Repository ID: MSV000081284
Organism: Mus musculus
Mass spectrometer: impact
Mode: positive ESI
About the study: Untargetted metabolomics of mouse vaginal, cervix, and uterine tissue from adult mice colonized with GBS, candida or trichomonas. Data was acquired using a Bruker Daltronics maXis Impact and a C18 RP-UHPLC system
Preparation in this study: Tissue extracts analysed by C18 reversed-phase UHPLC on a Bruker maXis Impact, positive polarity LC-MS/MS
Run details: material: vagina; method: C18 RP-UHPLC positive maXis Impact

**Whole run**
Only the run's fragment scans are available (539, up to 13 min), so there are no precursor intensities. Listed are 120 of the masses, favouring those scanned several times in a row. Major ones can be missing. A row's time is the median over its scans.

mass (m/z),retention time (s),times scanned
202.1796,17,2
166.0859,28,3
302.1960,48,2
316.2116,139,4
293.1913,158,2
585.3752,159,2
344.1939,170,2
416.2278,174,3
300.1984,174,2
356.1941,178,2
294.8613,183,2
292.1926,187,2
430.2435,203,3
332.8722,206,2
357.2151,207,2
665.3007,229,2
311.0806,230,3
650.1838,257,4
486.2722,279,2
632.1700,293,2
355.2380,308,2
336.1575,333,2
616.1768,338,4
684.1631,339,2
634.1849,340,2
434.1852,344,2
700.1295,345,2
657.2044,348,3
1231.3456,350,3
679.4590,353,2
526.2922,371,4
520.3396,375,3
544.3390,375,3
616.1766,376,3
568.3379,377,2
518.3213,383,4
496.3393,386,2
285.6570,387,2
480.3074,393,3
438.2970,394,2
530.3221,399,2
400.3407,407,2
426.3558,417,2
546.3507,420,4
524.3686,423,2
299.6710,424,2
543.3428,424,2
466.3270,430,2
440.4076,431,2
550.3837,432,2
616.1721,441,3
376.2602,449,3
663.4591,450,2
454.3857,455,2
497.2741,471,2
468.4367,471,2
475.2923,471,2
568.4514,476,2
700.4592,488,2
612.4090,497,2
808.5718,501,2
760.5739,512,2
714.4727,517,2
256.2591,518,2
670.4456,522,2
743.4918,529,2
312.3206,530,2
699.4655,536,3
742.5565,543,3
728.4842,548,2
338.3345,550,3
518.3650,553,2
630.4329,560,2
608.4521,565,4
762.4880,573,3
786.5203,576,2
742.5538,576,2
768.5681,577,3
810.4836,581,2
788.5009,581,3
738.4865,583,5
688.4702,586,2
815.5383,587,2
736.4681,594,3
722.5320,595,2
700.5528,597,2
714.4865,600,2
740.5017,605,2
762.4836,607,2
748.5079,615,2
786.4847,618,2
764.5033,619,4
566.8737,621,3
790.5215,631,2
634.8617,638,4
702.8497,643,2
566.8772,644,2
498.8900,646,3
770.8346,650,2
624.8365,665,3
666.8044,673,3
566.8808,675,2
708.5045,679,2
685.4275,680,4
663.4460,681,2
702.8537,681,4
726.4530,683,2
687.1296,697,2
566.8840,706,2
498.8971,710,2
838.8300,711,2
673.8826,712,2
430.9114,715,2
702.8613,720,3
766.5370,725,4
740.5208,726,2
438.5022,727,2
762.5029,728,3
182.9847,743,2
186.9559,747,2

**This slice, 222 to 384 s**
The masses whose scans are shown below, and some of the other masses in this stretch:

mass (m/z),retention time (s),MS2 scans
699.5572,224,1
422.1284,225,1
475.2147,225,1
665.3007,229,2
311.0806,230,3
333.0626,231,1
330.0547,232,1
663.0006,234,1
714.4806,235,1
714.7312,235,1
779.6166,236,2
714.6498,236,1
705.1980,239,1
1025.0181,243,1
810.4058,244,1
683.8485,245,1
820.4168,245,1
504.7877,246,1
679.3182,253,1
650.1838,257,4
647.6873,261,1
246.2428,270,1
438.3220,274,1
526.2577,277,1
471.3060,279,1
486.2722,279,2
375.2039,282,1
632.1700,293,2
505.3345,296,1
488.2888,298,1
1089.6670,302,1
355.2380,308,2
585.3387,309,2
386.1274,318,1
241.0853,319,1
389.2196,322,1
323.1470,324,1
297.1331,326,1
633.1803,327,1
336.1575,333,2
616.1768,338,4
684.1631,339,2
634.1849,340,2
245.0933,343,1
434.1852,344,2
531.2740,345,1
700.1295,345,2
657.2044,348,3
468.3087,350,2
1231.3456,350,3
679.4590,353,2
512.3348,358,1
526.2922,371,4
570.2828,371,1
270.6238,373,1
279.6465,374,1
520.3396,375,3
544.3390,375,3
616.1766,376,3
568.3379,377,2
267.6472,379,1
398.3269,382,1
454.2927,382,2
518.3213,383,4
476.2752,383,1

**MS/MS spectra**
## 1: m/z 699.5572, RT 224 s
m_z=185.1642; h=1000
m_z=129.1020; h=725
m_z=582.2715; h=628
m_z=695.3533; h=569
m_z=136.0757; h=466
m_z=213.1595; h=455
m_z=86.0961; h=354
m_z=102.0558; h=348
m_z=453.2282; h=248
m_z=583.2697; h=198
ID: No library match. No confident formula. By mass alone: 102.0558 C4H8NO2+, 86.0961 C5H12N+. Commonly read as 86.0961 (leucine or isoleucine immonium), though other structures fit.

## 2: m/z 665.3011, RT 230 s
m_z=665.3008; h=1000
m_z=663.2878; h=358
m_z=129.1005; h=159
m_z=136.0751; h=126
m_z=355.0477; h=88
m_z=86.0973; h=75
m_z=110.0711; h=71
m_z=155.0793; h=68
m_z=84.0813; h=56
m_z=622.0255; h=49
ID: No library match. No confident formula. By mass alone: 86.0973 C5H12N+, 84.0813 C5H10N+. Commonly read as 86.0973 (leucine or isoleucine immonium), 84.0813 (lysine or pipecolate immonium), though other structures fit.

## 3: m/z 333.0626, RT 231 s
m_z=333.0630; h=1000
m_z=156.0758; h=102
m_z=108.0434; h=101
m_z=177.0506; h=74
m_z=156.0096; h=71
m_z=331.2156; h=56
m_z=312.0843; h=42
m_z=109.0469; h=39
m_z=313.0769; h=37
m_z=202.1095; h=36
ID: [M+Na]+ of C12H14N4O4S; best candidate, uncertain: Sulfadimethoxine, COc1cc(NS(=O)(=O)c2ccc(N)cc2)nc(OC)n1. A better scan would help confirm this.
Fragment ions: m/z 333.0630 C12H14N4NaO4S+ precursor; m/z 177.0506 C8H10NaO3+; m/z 156.0758 C6H10N3O2+; m/z 108.0434 C6H6NO+
Chance of each structure for C12H14N4O4S [M+Na]+: Sulfadimethoxine, COc1cc(NS(=O)(=O)c2ccc(N)cc2)nc(OC)n1, p=0.61; Sulfadoxine, COc1ncnc(NS(=O)(=O)c2ccc(N)cc2)c1OC, p=0.11; sulphamoprine, COc1cc(OC)nc(NS(=O)(=O)c2ccc(N)cc2)n1, p=0.03; not listed, p=0.25

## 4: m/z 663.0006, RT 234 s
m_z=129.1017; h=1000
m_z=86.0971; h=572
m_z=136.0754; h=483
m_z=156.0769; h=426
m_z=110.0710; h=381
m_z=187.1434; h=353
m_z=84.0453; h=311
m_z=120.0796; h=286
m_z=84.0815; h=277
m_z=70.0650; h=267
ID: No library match. No confident formula. By mass alone: 86.0971 C5H12N+, 84.0815 C5H10N+, 84.0453 C4H6NO+, 70.0650 C4H8N+. Commonly read as 86.0971 (leucine or isoleucine immonium), 84.0815 (lysine or pipecolate immonium), 84.0453 (glutamate or glutamine fragment), though other structures fit.

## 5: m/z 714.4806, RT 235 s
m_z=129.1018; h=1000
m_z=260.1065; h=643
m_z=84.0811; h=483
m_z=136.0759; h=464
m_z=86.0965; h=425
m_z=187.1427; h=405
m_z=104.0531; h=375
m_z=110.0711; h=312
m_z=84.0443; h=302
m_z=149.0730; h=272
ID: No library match. No confident formula. By mass alone: 86.0965 C5H12N+, 84.0811 C5H10N+, 84.0443 C4H6NO+. Commonly read as 86.0965 (leucine or isoleucine immonium), 84.0811 (lysine or pipecolate immonium), 84.0443 (glutamate or glutamine fragment), though other structures fit.

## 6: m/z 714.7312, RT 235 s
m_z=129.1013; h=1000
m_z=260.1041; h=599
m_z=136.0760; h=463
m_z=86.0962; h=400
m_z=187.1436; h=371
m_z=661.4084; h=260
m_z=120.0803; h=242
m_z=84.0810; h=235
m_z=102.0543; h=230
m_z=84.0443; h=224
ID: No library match. No confident formula. By mass alone: 136.0760 C8H10NO+, 120.0803 C8H10N+, 102.0543 C4H8NO2+, 86.0962 C5H12N+, 84.0810 C5H10N+, 84.0443 C4H6NO+. Commonly read as 136.0760 (tyrosine immonium), 120.0803 (phenylalanine immonium), 86.0962 (leucine or isoleucine immonium), though other structures fit.

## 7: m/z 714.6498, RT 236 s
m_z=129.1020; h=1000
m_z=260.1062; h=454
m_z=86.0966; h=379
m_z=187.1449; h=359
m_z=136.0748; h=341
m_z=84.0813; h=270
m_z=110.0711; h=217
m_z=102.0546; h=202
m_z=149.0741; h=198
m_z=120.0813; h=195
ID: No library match. Ranked ion formulas (unconfirmed): C45H84N3O3+ 0.42; C42H88N3O3S+ 0.10. By mass alone: 120.0813 C8H10N+, 102.0546 C4H8NO2+, 86.0966 C5H12N+, 84.0813 C5H10N+. Commonly read as 120.0813 (phenylalanine immonium), 86.0966 (leucine or isoleucine immonium), 84.0813 (lysine or pipecolate immonium), though other structures fit.

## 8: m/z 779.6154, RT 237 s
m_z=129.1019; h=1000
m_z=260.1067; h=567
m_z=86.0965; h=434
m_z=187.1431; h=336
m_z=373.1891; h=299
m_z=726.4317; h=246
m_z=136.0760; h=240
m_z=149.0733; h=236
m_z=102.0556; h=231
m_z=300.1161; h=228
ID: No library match. No confident formula. By mass alone: 136.0760 C8H10NO+, 102.0556 C4H8NO2+, 86.0965 C5H12N+. Commonly read as 136.0760 (tyrosine immonium), 86.0965 (leucine or isoleucine immonium), though other structures fit.

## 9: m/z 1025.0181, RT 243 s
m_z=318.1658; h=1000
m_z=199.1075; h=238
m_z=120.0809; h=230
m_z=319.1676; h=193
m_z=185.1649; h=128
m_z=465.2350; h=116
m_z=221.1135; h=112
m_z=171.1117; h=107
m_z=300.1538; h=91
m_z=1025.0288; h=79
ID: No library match. No confident formula. By mass alone: 120.0809 C8H10N+. Commonly read as 120.0809 (phenylalanine immonium), though other structures fit.

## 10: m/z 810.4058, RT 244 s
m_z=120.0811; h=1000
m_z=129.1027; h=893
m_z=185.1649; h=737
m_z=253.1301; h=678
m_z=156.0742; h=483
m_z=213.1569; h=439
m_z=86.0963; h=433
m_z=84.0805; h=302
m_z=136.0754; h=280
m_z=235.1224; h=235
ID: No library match. No confident formula. By mass alone: 129.1027 C6H13N2O+, 120.0811 C8H10N+, 86.0963 C5H12N+, 84.0805 C5H10N+. Commonly read as 120.0811 (phenylalanine immonium), 86.0963 (leucine or isoleucine immonium), 84.0805 (lysine or pipecolate immonium), though other structures fit.

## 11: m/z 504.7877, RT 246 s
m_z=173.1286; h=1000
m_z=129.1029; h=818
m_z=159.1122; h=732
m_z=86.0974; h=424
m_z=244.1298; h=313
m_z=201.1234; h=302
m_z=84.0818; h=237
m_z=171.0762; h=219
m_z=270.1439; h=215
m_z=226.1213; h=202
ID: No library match. No confident formula. By mass alone: 129.1029 C6H13N2O+, 86.0974 C5H12N+, 84.0818 C5H10N+. Commonly read as 86.0974 (leucine or isoleucine immonium), 84.0818 (lysine or pipecolate immonium), though other structures fit.

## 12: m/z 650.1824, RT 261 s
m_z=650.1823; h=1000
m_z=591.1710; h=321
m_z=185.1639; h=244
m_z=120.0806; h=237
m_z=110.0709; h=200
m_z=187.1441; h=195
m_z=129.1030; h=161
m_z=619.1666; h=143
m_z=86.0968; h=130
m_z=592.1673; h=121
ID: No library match. No confident formula. By mass alone: 129.1030 C6H13N2O+, 120.0806 C8H10N+, 86.0968 C5H12N+. Commonly read as 120.0806 (phenylalanine immonium), 86.0968 (leucine or isoleucine immonium), though other structures fit.

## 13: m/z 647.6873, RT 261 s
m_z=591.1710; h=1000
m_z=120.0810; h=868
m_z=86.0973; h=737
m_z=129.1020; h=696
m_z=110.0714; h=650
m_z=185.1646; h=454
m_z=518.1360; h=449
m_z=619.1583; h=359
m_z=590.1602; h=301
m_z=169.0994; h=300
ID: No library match. No confident formula. By mass alone: 120.0810 C8H10N+, 86.0973 C5H12N+. Commonly read as 120.0810 (phenylalanine immonium), 86.0973 (leucine or isoleucine immonium), though other structures fit.

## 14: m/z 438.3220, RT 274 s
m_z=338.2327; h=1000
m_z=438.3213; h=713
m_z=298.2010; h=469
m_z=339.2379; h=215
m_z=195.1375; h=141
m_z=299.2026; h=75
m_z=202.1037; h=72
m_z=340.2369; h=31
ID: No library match. Ranked ion formulas (unconfirmed): C25H44NO5+ 0.37.

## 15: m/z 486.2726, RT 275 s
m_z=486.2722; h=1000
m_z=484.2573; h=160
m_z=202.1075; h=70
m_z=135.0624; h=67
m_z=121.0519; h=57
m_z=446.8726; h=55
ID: Tentative composition C30H36N3O3+.

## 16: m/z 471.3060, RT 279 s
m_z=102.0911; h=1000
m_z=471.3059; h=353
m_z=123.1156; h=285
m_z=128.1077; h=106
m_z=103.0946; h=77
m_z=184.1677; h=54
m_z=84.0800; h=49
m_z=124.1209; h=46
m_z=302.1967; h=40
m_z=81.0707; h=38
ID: C24H43N2O7+; most likely C24H42N2O7 as [M+H]+. No structure assigned.
Fragment ions: m/z 471.3059 C24H43N2O7+ precursor; m/z 184.1677 C11H22NO+; m/z 128.1077 C7H14NO+; m/z 123.1156 C9H15+; m/z 102.0911 C5H12NO+; m/z 84.0800 C5H10N+

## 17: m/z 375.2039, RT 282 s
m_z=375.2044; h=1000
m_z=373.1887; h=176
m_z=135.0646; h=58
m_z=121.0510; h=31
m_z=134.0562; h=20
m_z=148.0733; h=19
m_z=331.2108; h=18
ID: Tentative composition C24H27N2O2+. A better scan would help confirm this.

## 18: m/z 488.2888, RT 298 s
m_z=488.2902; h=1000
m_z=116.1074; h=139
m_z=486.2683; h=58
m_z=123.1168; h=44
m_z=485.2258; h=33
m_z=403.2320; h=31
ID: Tentative composition C28H39N3NaO3+. A better scan would help confirm this.
Fragment ions: m/z 488.2902 C28H39N3NaO3+ precursor; m/z 403.2320 C24H32N2NaO2+; m/z 123.1168 C9H15+; m/z 116.1074 C6H14NO+

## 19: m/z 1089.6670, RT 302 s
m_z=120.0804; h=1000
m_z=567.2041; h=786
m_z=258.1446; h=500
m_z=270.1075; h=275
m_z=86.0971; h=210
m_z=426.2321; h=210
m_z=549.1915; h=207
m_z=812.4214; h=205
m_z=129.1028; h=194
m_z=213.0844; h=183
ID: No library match. No confident formula. By mass alone: 129.1028 C6H13N2O+, 120.0804 C8H10N+, 86.0971 C5H12N+. Commonly read as 120.0804 (phenylalanine immonium), 86.0971 (leucine or isoleucine immonium), though other structures fit.

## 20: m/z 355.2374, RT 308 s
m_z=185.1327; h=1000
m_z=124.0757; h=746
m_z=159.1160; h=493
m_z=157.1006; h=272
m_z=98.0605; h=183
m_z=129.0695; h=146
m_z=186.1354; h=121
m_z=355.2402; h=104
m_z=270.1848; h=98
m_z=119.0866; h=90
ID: Tentative composition C22H31N2O2+.
Fragment ions: m/z 355.2402 C22H31N2O2+ precursor; m/z 270.1848 C18H24NO+; m/z 185.1327 C14H17+; m/z 159.1160 C12H15+; m/z 157.1006 C12H13+; m/z 129.0695 C10H9+; m/z 124.0757 C7H10NO+; m/z 98.0605 C5H8NO+

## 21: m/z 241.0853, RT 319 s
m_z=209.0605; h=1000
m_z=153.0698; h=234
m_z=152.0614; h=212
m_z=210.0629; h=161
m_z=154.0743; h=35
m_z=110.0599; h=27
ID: Likely Methyl 2-benzoylbenzoate, COC(=O)c1ccccc1C(=O)c1ccccc1 (C15H12O3, [M+H]+).
Fragment ions: m/z 209.0605 C14H9O2+; m/z 153.0698 C12H9+
Chance of each structure for C15H12O3 [M+H]+: Methyl 2-benzoylbenzoate, COC(=O)c1ccccc1C(=O)c1ccccc1, p=0.78; not listed, p=0.22

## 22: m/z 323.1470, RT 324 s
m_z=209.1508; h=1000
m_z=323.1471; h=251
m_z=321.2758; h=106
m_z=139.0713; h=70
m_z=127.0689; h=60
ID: Tentative composition C15H24NaO6+. A better scan would help confirm this.
Fragment ions: m/z 323.1471 C15H24NaO6+ precursor; m/z 209.1508 C11H22NaO2+; m/z 139.0713 C6H12NaO2+

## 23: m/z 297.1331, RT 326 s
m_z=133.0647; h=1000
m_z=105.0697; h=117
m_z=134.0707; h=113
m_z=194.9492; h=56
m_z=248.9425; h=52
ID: C15H21O6+; most likely C15H20O6 as [M+H]+. No structure assigned. A better scan would help confirm this.
Fragment ions: m/z 133.0647 C9H9O+; m/z 105.0697 C8H9+

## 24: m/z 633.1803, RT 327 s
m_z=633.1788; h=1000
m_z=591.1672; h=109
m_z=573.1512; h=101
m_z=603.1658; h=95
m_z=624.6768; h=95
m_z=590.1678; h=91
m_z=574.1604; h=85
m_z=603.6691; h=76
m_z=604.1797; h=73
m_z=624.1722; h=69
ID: Tentative composition C28H34NaO15+. A better scan would help confirm this.

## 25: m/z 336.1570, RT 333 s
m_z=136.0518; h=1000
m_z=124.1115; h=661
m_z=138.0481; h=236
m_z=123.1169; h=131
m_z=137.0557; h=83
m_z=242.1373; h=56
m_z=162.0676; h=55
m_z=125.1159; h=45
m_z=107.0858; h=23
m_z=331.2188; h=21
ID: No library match. No confident formula. By mass alone: 124.1115 C8H14N+, 123.1169 C9H15+.

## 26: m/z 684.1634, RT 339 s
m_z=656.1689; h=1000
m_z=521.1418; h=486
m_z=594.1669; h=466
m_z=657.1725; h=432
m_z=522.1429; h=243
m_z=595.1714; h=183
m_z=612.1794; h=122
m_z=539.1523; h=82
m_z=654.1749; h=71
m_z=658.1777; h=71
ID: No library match. Ranked ion formulas (unconfirmed): C22H38NO21S+ 0.30. Neutral losses: CO to 656.1689.

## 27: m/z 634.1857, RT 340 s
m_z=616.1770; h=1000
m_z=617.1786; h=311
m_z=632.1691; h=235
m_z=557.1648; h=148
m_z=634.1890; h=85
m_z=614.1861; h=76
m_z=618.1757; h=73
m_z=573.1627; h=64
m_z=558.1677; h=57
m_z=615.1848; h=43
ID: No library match. Ranked ion formulas (unconfirmed): C28H32N3O14+ 0.19. Neutral losses: H2O to 616.1770.

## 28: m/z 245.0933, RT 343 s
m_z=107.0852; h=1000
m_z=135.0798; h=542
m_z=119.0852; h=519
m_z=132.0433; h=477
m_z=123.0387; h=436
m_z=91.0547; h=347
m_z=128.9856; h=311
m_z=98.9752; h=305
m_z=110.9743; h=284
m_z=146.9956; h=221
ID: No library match. No confident formula. By mass alone: 119.0852 C9H11+, 107.0852 C8H11+, 91.0547 C7H7+. Commonly read as 91.0547 (benzyl or tropylium), though other structures fit.

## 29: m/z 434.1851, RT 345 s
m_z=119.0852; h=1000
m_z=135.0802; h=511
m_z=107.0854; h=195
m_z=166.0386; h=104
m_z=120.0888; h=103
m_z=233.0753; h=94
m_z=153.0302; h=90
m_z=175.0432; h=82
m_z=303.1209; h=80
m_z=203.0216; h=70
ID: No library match. No confident formula. By mass alone: 119.0852 C9H11+, 107.0854 C8H11+.

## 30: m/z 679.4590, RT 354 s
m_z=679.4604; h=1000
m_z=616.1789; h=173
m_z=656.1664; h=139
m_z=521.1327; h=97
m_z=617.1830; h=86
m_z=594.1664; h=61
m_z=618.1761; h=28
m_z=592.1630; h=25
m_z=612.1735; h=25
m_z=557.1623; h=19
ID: The ion is C33H68NaO12+. Another ion of the same compound would help confirm this.

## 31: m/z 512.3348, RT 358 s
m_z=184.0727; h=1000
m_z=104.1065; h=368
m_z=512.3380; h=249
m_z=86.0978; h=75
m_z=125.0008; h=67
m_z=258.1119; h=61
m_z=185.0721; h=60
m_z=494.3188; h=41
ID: Tentatively the lipid LPC 16:0;O (C24H50NO8P, [M+H]+).
Fragment ions: m/z 512.3380 C24H51NO8P+ precursor; m/z 494.3188 C24H49NO7P+; m/z 184.0727 C5H15NO4P+; m/z 104.1065 C5H14NO+

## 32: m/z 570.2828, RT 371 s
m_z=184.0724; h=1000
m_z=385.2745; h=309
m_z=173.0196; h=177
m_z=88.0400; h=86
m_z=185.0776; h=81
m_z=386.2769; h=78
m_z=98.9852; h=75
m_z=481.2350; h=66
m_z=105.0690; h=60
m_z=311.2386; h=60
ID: Probably LPS 22:6, C28H44NO9P, as [M+H]+.
Fragment ions: m/z 481.2350 C25H38O7P+; m/z 385.2745 C25H37O3+; m/z 184.0724 C5H15NO4P+; m/z 173.0196 C3H10O6P+; m/z 105.0690 C8H9+; m/z 98.9852 H4O4P+; m/z 88.0400 C3H6NO2+

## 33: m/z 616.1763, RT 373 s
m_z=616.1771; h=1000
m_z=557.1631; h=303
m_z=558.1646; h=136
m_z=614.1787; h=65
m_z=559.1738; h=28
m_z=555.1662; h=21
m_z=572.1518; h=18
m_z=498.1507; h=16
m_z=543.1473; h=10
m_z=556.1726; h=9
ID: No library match. Ranked ion formulas (unconfirmed): C19H40NO17P2+ 0.09.

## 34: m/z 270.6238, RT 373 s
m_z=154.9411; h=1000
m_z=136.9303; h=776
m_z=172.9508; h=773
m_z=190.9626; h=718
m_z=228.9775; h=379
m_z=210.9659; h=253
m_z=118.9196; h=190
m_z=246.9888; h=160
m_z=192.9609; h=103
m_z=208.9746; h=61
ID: Reads as inorganic or metal-containing ion.

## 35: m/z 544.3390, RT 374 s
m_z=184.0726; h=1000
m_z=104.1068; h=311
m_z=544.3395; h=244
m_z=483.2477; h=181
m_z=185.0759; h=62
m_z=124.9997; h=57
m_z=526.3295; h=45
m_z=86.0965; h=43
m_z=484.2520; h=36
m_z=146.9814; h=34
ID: Probably LPC 20:4, C28H50NO7P, as [M+H]+.
Fragment ions: m/z 544.3395 C28H51NO7P+ precursor; m/z 526.3295 C28H49NO6P+; m/z 184.0726 C5H15NO4P+; m/z 124.9997 C2H6O4P+; m/z 104.1068 C5H14NO+; m/z 86.0965 C5H12N+

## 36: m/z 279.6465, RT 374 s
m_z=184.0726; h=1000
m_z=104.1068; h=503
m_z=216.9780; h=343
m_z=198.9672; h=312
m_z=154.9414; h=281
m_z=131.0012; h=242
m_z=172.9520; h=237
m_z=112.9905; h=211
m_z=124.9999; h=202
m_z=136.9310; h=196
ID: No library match. No confident formula.

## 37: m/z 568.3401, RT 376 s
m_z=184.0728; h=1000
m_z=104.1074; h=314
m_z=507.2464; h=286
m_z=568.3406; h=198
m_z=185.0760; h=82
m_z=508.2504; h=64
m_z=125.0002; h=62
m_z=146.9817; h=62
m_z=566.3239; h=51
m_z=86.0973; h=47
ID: Probably LPC 22:6, C30H50NO7P, as [M+H]+.
Fragment ions: m/z 568.3406 C30H51NO7P+ precursor; m/z 184.0728 C5H15NO4P+; m/z 125.0002 C2H6O4P+; m/z 104.1074 C5H14NO+; m/z 86.0973 C5H12N+

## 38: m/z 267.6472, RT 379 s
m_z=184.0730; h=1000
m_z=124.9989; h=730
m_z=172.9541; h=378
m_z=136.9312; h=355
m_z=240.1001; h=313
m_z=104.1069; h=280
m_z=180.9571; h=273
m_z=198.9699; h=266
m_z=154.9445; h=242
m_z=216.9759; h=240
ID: Reads as inorganic or metal-containing ion. A better scan would help confirm this.

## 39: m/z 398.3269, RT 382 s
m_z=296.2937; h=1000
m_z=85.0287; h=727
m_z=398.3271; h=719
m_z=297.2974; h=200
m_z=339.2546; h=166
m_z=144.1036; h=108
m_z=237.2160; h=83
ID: The ion is C23H44NO4+. A better scan would help confirm this.
Fragment ions: m/z 398.3271 C23H44NO4+ precursor; m/z 339.2546 C20H35O4+; m/z 296.2937 C19H38NO+; m/z 85.0287 C4H5O2+

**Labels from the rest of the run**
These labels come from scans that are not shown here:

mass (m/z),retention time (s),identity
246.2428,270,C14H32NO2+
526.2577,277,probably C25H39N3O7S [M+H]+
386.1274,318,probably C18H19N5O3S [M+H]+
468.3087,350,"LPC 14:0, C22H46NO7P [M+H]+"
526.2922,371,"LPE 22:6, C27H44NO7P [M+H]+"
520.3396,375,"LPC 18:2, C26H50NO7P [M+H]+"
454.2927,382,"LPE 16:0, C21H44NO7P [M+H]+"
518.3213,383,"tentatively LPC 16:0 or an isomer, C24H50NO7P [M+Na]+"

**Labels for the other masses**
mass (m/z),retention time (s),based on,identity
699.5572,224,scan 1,no label
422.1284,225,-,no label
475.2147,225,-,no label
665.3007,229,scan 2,no label
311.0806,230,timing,"probably [M+H]+ of the molecule that gives 333.0626 (tentatively Sulfadimethoxine), often an added standard"
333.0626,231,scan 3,"tentatively Sulfadimethoxine, C12H14N4O4S [M+Na]+, often an added standard"
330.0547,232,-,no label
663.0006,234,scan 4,no label
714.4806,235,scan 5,no label
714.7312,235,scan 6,no label
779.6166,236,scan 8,no label
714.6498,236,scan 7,no label
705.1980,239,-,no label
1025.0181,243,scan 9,no label
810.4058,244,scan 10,no label
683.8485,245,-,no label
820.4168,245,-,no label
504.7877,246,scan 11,no label
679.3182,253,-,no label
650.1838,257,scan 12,no label
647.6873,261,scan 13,no label
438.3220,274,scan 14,no label
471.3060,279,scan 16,probably C24H42N2O7 [M+H]+
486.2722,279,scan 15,tentatively C30H36N3O3+
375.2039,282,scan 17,tentatively C24H27N2O2+
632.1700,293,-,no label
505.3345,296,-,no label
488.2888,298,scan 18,tentatively C28H39N3NaO3+
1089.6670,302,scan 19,no label
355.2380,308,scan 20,tentatively C22H31N2O2+
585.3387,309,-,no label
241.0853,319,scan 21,"likely Methyl 2-benzoylbenzoate, C15H12O3 [M+H]+, usually a lab contaminant"
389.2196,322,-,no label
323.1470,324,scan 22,tentatively C15H24NaO6+
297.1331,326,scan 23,probably C15H20O6 [M+H]+
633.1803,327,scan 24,tentatively C28H34NaO15+
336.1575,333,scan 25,no label
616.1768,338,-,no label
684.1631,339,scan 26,no label
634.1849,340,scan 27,no label
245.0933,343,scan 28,no label
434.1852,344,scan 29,no label
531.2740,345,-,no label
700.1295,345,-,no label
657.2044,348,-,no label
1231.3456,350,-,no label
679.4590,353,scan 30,probably C33H68NaO12+
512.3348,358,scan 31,"tentatively LPC 16:0;O, C24H50NO8P [M+H]+"
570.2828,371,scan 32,"likely LPS 22:6, C28H44NO9P [M+H]+"
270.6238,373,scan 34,probably an inorganic or metal-containing ion
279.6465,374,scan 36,no label
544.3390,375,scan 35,"likely LPC 20:4, C28H50NO7P [M+H]+"
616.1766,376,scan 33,no label
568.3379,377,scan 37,"likely LPC 22:6, C30H50NO7P [M+H]+"
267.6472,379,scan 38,probably an inorganic or metal-containing ion
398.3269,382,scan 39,probably C23H44NO4+
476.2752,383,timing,probably [M+Na]+ of the molecule that gives 454.2927 (LPE 16:0)

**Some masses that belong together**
- At 231 s, 2 masses probably come from one molecule, tentatively Sulfadimethoxine (C12H14N4O4S), often an added standard: 333.0626 [M+Na]+ and 311.0806 [M+H]+.
- At 382 s, 2 masses probably come from one molecule, LPE 16:0 (C21H44NO7P): 454.2927 [M+H]+ and 476.2752 [M+Na]+.